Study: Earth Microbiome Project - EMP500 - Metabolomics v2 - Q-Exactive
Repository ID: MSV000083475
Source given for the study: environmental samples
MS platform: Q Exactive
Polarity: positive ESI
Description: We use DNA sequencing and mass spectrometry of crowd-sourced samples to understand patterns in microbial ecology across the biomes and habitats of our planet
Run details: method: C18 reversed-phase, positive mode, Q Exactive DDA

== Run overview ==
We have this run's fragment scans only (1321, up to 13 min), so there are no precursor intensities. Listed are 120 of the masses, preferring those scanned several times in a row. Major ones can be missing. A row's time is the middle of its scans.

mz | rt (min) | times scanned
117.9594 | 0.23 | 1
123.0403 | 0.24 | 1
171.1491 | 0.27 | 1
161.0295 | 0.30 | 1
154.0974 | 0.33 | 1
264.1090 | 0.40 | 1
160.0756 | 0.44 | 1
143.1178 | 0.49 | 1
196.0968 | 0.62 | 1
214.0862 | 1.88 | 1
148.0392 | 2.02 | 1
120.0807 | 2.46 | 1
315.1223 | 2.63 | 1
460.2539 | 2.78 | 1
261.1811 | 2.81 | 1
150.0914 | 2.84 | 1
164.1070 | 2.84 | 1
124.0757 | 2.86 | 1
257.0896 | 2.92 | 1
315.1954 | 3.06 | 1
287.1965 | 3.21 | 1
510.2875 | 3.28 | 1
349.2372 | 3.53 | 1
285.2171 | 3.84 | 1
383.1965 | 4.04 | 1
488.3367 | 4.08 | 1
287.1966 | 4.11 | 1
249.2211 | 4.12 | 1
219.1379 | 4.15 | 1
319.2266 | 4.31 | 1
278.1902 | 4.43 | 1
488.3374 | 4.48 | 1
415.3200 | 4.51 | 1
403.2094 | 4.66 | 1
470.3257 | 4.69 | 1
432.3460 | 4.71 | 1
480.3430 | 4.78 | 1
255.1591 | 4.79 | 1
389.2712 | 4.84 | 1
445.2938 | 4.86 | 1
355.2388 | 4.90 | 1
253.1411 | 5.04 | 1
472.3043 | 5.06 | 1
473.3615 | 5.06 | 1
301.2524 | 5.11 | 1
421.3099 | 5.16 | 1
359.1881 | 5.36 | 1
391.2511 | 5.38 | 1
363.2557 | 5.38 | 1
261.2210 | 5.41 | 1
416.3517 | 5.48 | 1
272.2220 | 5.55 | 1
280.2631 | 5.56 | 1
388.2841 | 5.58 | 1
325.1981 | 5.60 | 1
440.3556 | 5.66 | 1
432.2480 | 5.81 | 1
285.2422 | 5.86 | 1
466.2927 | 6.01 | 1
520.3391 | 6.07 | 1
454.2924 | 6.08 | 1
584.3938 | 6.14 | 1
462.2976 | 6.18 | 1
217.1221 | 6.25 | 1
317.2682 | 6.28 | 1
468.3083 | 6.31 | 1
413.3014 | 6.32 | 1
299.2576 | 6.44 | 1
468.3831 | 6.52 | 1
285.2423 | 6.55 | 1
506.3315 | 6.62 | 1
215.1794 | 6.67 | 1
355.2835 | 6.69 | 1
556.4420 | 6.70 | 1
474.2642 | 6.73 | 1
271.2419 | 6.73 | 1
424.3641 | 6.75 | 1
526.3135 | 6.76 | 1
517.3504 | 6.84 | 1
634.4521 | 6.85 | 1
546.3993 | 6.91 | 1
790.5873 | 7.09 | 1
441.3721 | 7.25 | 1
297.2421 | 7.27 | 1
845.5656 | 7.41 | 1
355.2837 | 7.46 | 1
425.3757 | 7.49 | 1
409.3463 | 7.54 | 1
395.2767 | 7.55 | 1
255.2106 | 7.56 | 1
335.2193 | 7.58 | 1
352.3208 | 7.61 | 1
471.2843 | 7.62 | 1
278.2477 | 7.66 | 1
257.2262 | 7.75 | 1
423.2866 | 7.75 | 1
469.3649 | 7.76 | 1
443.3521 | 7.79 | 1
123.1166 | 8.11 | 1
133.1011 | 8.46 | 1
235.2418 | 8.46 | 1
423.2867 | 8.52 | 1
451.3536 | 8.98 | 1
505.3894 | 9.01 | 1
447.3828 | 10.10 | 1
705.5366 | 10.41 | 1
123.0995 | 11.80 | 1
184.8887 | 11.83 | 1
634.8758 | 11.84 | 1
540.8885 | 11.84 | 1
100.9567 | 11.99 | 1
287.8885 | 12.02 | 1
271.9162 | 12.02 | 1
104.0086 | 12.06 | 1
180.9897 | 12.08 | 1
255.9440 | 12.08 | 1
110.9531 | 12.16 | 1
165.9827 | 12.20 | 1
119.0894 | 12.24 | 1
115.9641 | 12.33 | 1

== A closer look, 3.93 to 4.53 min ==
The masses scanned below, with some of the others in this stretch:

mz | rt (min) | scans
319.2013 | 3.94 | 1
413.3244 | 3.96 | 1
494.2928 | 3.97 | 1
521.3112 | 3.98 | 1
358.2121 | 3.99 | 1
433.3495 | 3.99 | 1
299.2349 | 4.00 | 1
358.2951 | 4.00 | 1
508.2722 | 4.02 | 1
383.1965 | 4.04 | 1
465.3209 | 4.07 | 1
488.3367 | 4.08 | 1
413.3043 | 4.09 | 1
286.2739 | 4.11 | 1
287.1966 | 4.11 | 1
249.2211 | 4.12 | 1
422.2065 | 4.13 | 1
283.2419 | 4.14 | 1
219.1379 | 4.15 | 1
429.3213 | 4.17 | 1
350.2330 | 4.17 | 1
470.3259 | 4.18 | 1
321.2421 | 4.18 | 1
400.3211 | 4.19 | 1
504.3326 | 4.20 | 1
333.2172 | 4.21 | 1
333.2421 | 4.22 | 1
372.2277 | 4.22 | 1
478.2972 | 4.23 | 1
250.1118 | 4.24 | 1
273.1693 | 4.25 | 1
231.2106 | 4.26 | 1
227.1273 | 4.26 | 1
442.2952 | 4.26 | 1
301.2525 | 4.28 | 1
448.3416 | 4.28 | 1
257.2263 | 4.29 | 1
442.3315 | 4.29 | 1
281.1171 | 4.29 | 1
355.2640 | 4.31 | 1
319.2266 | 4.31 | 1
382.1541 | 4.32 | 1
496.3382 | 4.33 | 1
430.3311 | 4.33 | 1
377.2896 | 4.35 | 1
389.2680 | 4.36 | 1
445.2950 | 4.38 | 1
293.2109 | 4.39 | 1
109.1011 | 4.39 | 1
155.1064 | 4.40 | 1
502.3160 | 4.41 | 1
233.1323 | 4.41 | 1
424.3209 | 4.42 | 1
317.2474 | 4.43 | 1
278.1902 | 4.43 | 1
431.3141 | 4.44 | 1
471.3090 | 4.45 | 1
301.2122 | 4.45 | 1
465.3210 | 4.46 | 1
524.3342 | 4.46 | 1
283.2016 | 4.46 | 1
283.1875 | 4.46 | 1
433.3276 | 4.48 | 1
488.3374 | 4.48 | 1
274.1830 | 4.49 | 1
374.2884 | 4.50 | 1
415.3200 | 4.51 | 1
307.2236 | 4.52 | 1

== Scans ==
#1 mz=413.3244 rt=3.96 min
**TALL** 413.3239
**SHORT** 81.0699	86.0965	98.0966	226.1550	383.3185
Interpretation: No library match. Formula: undetermined. By mass alone: 98.0966 C6H12N+, 86.0965 C5H12N+, 81.0699 C6H9+.

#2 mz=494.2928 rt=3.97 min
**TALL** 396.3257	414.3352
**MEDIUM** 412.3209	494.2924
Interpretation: Tentative composition C27H44NO5S+.
Peaks: 396.3257: C27H42NO+; 412.3209: C27H42NO2+; 414.3352: C27H44NO2+; 494.2924: precursor

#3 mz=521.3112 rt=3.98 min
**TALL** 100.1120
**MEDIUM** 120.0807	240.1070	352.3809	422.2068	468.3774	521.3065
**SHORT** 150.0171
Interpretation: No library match. Formula: undetermined. By mass alone: 120.0807 C8H10N+, 100.1120 C6H14N+.

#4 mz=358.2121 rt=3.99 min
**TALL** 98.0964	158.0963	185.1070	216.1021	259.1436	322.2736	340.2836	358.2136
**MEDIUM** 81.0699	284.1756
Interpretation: Tentative composition C20H28N3O3+.
Peaks: 81.0699: C6H9+; 98.0964: C6H12N+; 158.0963: C11H12N+; 185.1070: C12H13N2+; 216.1021: C13H14NO2+; 259.1436: C15H19N2O2+; 284.1756: C17H22N3O+; 358.2136: precursor

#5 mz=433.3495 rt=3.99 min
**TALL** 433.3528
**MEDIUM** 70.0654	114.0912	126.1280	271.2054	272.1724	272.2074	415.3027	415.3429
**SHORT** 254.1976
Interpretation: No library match. Formula: undetermined. By mass alone: 126.1280 C8H16N+, 114.0912 C6H12NO+, 70.0654 C4H8N+.

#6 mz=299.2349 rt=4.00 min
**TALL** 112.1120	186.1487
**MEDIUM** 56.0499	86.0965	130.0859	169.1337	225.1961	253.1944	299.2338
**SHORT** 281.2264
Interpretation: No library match. Formula: undetermined. By mass alone: 169.1337 C9H17N2O+, 86.0965 C5H12N+, 56.0499 C3H6N+.

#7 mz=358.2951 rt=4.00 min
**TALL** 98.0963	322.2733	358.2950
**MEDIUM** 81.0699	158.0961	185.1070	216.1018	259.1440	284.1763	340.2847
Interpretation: Tentative composition C20H40NO4+.
Peaks: 81.0699: C6H9+; 98.0963: C6H12N+; 158.0961: C11H12N+; 322.2733: C20H36NO2+; 340.2847: C20H38NO3+; 358.2950: precursor

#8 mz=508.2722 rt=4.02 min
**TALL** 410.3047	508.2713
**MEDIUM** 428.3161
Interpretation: Ion formula C27H42NO6S+; adduct and structure open. Class: Steroids and steroid derivatives.
Peaks: 410.3047: C27H40NO2+; 428.3161: C27H42NO3+; 508.2713: precursor

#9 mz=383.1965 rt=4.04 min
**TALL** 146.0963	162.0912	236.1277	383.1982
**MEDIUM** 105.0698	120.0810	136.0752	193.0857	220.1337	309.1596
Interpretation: Ion formula C22H27N2O4+; adduct and structure open. Class: Carboxylic acids and derivatives.
Peaks: 105.0698: C8H9+; 120.0810: C8H10N+; 136.0752: C8H10NO+; 146.0963: C10H12N+; 162.0912: C10H12NO+; 193.0857: C11H13O3+; 220.1337: C13H18NO2+; 236.1277: C13H18NO3+; 309.1596: C19H21N2O2+; 383.1982: precursor

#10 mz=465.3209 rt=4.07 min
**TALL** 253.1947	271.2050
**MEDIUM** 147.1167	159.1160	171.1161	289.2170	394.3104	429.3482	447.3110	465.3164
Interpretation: Likely formula C27H44O6 ([M+H]+, ion C27H45O6+).
Peaks: 147.1167: C11H15+; 159.1160: C12H15+; 171.1161: C13H15+; 253.1947: C19H25+; 271.2050: C19H27O+; 447.3110: C27H43O5+; 465.3164: precursor

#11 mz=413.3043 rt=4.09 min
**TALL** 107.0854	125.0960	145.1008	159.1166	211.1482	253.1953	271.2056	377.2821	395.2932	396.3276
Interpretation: Likely formula C27H44O5 ([M+H-2H2O]+, ion C27H41O3+). Class: Steroids and steroid derivatives.
Peaks: 107.0854: C8H11+; 125.0960: C8H13O+; 145.1008: C11H13+; 159.1166: C12H15+; 211.1482: C16H19+; 253.1953: C19H25+; 271.2056: C19H27O+; 395.2932: C27H39O2+

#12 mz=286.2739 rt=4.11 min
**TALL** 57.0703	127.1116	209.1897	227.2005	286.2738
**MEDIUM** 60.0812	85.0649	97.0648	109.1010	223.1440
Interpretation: Likely formula C17H36NO2 ([M]+, ion C17H36NO2+).
Peaks: 57.0703: C4H9+; 60.0812: C3H10N+; 85.0649: C5H9O+; 97.0648: C6H9O+; 109.1010: C8H13+; 127.1116: C8H15O+; 209.1897: C14H25O+; 227.2005: C14H27O2+; 286.2738: precursor

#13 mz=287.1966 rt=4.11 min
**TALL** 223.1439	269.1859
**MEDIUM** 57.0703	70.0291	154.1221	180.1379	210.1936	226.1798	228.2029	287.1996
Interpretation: Tentative composition C14H27N2O4+. This ion alone may not settle the call.
Peaks: 57.0703: C4H9+; 70.0291: C3H4NO+; 154.1221: C9H16NO+; 180.1379: C11H18NO+; 223.1439: C12H19N2O2+; 226.1798: C13H24NO2+; 269.1859: C14H25N2O3+; 287.1996: precursor

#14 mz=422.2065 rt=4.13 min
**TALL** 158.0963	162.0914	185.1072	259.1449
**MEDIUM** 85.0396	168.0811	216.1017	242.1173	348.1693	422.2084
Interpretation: Likely formula C24H27N3O4 ([M+H]+, ion C24H28N3O4+). This scan alone may not settle the call.
Peaks: 85.0396: C3H5N2O+; 158.0963: C11H12N+; 162.0914: C10H12NO+; 168.0811: C12H10N+; 185.1072: C12H13N2+; 216.1017: C13H14NO2+; 242.1173: C15H16NO2+; 259.1449: C15H19N2O2+; 422.2084: precursor
Structure candidates for C24H27N3O4 [M+H]+, most likely first: O=C(Cc1ccccc1)NCCCCC(NC(=O)Cc1c[nH]c2ccccc12)C(=O)O (in silico): 0.13; not listed: 0.87

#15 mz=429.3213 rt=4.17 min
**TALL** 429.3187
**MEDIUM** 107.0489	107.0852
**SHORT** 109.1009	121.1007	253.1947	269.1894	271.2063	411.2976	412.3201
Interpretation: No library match. Tentative formulas, best first: C25H41N4O2+ 0.08. By mass alone: 109.1009 C8H13+, 107.0852 C8H11+, 107.0489 C7H7O+.

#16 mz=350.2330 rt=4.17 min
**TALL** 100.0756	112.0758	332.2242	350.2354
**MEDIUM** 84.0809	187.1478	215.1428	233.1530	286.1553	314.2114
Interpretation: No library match. Formula: undetermined. Losses from the precursor: 2 H2O to 314.2114. By mass alone: 112.0758 C6H10NO+, 100.0756 C5H10NO+, 84.0809 C5H10N+.

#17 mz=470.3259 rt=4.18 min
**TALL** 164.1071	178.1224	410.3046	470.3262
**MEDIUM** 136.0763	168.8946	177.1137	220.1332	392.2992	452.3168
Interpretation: Tentative composition C29H44NO4+.
Peaks: 136.0763: C8H10NO+; 164.1071: C10H14NO+; 178.1224: C11H16NO+; 220.1332: C13H18NO2+; 410.3046: C27H40NO2+; 452.3168: C29H42NO3+; 470.3262: precursor

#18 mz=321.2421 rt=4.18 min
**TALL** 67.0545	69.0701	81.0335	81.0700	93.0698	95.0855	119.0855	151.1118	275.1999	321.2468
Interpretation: C20H32O3, [M+H]+: 5-(1,2,4a,5-tetramethyl-7-oxo-3,4,8,8a-tetrahydro-2H-naphthalen-1-yl)-3-methylpentanoic acid or an isomer (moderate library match). CC1=CC(=O)CC2C1(C)CCC(C)C2(C)CCC(C)CC(=O)O. Belongs to Lipids and lipid-like molecules > Prenol lipids.
Peaks: 67.0545: C5H7+; 69.0701: C5H9+; 81.0700: C6H9+; 93.0698: C7H9+; 95.0855: C7H11+; 119.0855: C9H11+; 151.1118: C10H15O+

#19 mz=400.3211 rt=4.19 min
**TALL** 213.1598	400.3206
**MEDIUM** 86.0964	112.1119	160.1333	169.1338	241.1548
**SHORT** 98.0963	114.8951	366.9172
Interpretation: Tentative composition C26H42NO2+. This ion alone may not settle the call.

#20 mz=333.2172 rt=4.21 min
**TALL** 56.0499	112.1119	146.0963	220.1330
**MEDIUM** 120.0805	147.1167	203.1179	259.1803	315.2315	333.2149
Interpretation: Likely formula C19H28N2O3 ([M+H]+, ion C19H29N2O3+). Class: Carboxylic acids and derivatives.
Peaks: 56.0499: C3H6N+; 112.1119: C7H14N+; 120.0805: C8H10N+; 146.0963: C10H12N+; 147.1167: C11H15+; 203.1179: C12H15N2O+; 220.1330: C13H18NO2+; 259.1803: C16H23N2O+; 333.2149: precursor
Structure candidates for C19H28N2O3 [M+H]+, most likely first: CCOC(=O)C(Cc1ccccc1)N1C(=O)C(CC(C)C)NC1C (in silico): 0.12; not listed: 0.88

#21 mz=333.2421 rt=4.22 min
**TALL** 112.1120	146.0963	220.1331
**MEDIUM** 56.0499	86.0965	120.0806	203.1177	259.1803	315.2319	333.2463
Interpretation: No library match. Formula: undetermined. By mass alone: 120.0806 C8H10N+, 112.1120 C7H14N+, 86.0965 C5H12N+, 56.0499 C3H6N+.

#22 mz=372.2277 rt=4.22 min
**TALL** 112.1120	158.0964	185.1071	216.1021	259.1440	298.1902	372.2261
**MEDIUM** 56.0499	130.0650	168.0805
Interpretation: Tentative composition C21H30N3O3+.
Peaks: 56.0499: C3H6N+; 112.1120: C7H14N+; 130.0650: C9H8N+; 158.0964: C11H12N+; 168.0805: C12H10N+; 185.1071: C12H13N2+; 216.1021: C13H14NO2+; 259.1440: C15H19N2O2+; 372.2261: precursor

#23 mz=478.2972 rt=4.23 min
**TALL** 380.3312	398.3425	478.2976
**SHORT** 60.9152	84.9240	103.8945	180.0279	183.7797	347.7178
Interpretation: Ion formula C27H44NO4S+; adduct and structure open. This scan alone may not settle the call.
Peaks: 380.3312: C27H42N+; 398.3425: C27H44NO+; 478.2976: precursor

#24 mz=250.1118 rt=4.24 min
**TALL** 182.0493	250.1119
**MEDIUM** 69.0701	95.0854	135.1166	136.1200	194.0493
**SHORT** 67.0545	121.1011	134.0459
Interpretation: [M+H]+ of C11H15N5S; best candidate, uncertain: N-(3-methylbut-2-enyl)-2-methylsulfanyl-7H-purin-6-amine, CSc1nc(NCC=C(C)C)c2[nH]cnc2n1.
Peaks: 67.0545: C5H7+; 69.0701: C5H9+; 95.0854: C7H11+; 134.0459: C5H4N5+; 182.0493: C6H8N5S+; 194.0493: C7H8N5S+; 250.1119: precursor
Structure candidates for C11H15N5S [M+H]+, most likely first: N-(3-methylbut-2-enyl)-2-methylsulfanyl-7H-purin-6-amine, CSc1nc(NCC=C(C)C)c2[nH]cnc2n1: 0.58; not listed: 0.42

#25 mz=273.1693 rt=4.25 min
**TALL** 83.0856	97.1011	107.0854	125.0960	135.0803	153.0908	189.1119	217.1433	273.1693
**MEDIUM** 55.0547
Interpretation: Likely formula C14H24O5 ([M+H]+, ion C14H25O5+).
Peaks: 55.0547: C4H7+; 83.0856: C6H11+; 97.1011: C7H13+; 107.0854: C8H11+; 125.0960: C8H13O+; 135.0803: C9H11O+; 153.0908: C9H13O2+; 189.1119: C9H17O4+; 217.1433: C11H21O4+; 273.1693: precursor

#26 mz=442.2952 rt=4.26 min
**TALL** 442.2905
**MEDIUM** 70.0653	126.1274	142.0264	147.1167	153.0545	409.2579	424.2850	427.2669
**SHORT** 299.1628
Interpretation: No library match. Tentative formulas, best first: C27H40NO4+ 0.97. Assuming C27H40NO4+: assigned product ions: 424.2850 C27H38NO3+, 153.0545 C8H9O3+, 147.1167 C11H15+, 126.1274 C8H16N+, 70.0653 C4H8N+. Losses from the precursor: H2O to 424.2850.

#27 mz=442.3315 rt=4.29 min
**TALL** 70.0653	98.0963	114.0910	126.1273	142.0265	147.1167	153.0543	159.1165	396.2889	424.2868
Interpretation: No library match. Formula: undetermined. Losses from the precursor: C2H6O to 396.2889. By mass alone: 159.1165 C12H15+, 153.0543 C8H9O3+, 147.1167 C11H15+, 126.1273 C8H16N+, 114.0910 C6H12NO+, 98.0963 C6H12N+, 70.0653 C4H8N+.

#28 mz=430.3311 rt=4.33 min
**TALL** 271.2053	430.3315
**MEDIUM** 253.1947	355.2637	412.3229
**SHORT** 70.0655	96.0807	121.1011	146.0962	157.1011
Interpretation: Likely formula C27H43NO3 ([M+H]+, ion C27H44NO3+). Class: Steroids and steroid derivatives.
Peaks: 70.0655: C4H8N+; 96.0807: C6H10N+; 146.0962: C10H12N+; 157.1011: C12H13+; 253.1947: C19H25+; 271.2053: C19H27O+; 355.2637: C24H35O2+; 430.3315: precursor
Structure candidates for C27H43NO3 [M+H]+, most likely first: CC1CCC2(NC1)OC1CC3C4CC=C5CC(O)CCC5(C)C4C(O)CC3(C)C1C2C: 0.07; CC1CCC2(OC3CC4C5CC=C6CC(O)CCC6(C)C5CCC4(C)C3C2C)N(O)C1: 0.07; CC1CCC2(NC1)OC1CC3C4C(O)C=C5CC(O)CCC5(C)C4CCC3(C)C1C2C: 0.07; not listed: 0.79

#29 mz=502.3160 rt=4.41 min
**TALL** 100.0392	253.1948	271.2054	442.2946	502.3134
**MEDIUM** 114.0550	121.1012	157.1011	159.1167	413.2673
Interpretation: Ion formula C29H44NO6+; adduct and structure open. Class: Steroids and steroid derivatives.
Peaks: 100.0392: C4H6NO2+; 114.0550: C5H8NO2+; 157.1011: C12H13+; 159.1167: C12H15+; 253.1948: C19H25+; 271.2054: C19H27O+; 413.2673: C26H37O4+; 442.2946: C27H40NO4+; 502.3134: precursor

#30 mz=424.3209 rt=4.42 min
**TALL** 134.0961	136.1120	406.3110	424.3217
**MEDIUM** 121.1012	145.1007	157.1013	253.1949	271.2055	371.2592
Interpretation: Ion formula C28H42NO2+; adduct and structure open. Class: Steroids and steroid derivatives.
Peaks: 134.0961: C9H12N+; 136.1120: C9H14N+; 145.1007: C11H13+; 157.1013: C12H13+; 253.1949: C19H25+; 271.2055: C19H27O+; 406.3110: C28H40NO+; 424.3217: precursor

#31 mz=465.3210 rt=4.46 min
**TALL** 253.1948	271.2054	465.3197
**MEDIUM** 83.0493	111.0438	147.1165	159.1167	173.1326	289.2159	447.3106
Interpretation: Ion formula C27H45O6+; adduct and structure open.
Peaks: 83.0493: C5H7O+; 111.0438: C6H7O2+; 147.1165: C11H15+; 159.1167: C12H15+; 173.1326: C13H17+; 253.1948: C19H25+; 271.2054: C19H27O+; 289.2159: C19H29O2+; 447.3106: C27H43O5+; 465.3197: precursor

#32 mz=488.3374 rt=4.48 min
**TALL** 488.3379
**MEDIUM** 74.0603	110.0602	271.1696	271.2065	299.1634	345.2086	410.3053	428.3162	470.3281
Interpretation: Tentative composition C29H46NO5+. Class: Steroids and steroid derivatives.
Peaks: 74.0603: C3H8NO+; 110.0602: C6H8NO+; 271.1696: C18H23O2+; 271.2065: C19H27O+; 299.1634: C19H23O3+; 410.3053: C27H40NO2+; 428.3162: C27H42NO3+; 488.3379: precursor

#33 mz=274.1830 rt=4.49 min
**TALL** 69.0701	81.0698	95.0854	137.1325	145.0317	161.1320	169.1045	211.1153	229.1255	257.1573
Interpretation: Ion formula C14H28NO2S+; adduct and structure open.
Peaks: 69.0701: C5H9+; 81.0698: C6H9+; 95.0854: C7H11+; 137.1325: C10H17+; 145.0317: C6H9O2S+; 161.1320: C12H17+; 169.1045: C10H17S+; 211.1153: C12H19OS+; 229.1255: C12H21O2S+; 257.1573: C14H25O2S+

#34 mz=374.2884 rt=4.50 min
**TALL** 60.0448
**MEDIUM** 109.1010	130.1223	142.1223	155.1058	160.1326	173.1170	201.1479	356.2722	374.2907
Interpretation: Ion formula C20H40NO5+; adduct and structure open.
Peaks: 60.0448: C2H6NO+; 109.1010: C8H13+; 130.1223: C7H16NO+; 142.1223: C8H16NO+; 155.1058: C9H15O2+; 160.1326: C8H18NO2+; 173.1170: C9H17O3+; 201.1479: C11H21O3+; 374.2907: precursor

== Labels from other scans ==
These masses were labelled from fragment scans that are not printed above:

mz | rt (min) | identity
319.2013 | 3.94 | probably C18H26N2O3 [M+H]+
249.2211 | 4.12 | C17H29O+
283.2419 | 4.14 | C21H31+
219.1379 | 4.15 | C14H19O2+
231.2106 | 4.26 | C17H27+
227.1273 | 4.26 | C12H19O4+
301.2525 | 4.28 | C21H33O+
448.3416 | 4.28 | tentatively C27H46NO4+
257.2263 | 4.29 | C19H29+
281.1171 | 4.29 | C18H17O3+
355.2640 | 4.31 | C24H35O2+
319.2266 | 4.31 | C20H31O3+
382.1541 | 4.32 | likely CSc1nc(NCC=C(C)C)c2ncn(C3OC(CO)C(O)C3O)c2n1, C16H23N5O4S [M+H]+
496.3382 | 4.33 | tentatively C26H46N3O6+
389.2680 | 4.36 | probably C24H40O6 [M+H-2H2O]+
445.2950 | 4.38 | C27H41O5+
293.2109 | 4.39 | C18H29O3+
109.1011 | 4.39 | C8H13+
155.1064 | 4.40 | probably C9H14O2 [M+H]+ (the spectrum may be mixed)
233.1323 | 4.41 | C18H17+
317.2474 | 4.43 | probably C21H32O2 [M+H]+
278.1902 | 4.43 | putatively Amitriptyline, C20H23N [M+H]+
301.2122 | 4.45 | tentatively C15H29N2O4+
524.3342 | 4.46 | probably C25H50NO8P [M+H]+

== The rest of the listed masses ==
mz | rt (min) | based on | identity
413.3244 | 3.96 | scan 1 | not assigned
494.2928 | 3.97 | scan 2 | tentatively C27H44NO5S+
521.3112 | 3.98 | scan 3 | not assigned
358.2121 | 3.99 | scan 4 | tentatively C20H28N3O3+
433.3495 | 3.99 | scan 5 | not assigned
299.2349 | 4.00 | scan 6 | not assigned
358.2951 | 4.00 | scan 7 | tentatively C20H40NO4+
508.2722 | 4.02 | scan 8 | C27H42NO6S+
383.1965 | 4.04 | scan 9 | C22H27N2O4+
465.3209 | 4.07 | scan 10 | probably C27H44O6 [M+H]+
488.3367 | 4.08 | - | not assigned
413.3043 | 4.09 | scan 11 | probably C27H44O5 [M+H-2H2O]+
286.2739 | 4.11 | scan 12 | probably C17H36NO2 [M]+
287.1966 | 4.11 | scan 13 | tentatively C14H27N2O4+
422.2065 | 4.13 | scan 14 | probably C24H27N3O4 [M+H]+
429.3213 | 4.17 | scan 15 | not assigned
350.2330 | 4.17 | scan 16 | not assigned
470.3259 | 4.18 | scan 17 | tentatively C29H44NO4+
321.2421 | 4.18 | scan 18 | tentatively 5-(1,2,4a,5-tetramethyl-7-oxo-3,4,8,8a-tetrahydro-2H-naphthalen-1-yl)-3-methylpentanoic acid or an isomer, C20H32O3 [M+H]+
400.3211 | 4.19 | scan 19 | tentatively C26H42NO2+
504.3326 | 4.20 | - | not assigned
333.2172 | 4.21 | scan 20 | probably C19H28N2O3 [M+H]+
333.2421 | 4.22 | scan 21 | not assigned
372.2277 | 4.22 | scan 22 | tentatively C21H30N3O3+
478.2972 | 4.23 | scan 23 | probably C27H44NO4S+
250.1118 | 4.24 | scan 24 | tentatively N-(3-methylbut-2-enyl)-2-methylsulfanyl-7H-purin-6-amine, C11H15N5S [M+H]+
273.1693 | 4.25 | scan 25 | probably C14H24O5 [M+H]+
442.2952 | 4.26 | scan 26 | not assigned
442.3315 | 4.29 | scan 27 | not assigned
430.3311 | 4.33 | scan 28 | probably C27H43NO3 [M+H]+
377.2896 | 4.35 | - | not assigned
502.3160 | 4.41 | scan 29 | C29H44NO6+
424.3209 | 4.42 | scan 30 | C28H42NO2+
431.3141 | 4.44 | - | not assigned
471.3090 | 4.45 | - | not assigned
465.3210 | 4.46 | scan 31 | C27H45O6+
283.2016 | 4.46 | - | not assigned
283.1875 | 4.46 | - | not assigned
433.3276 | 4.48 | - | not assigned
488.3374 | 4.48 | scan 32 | tentatively C29H46NO5+
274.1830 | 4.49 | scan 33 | C14H28NO2S+
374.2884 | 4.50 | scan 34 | C20H40NO5+
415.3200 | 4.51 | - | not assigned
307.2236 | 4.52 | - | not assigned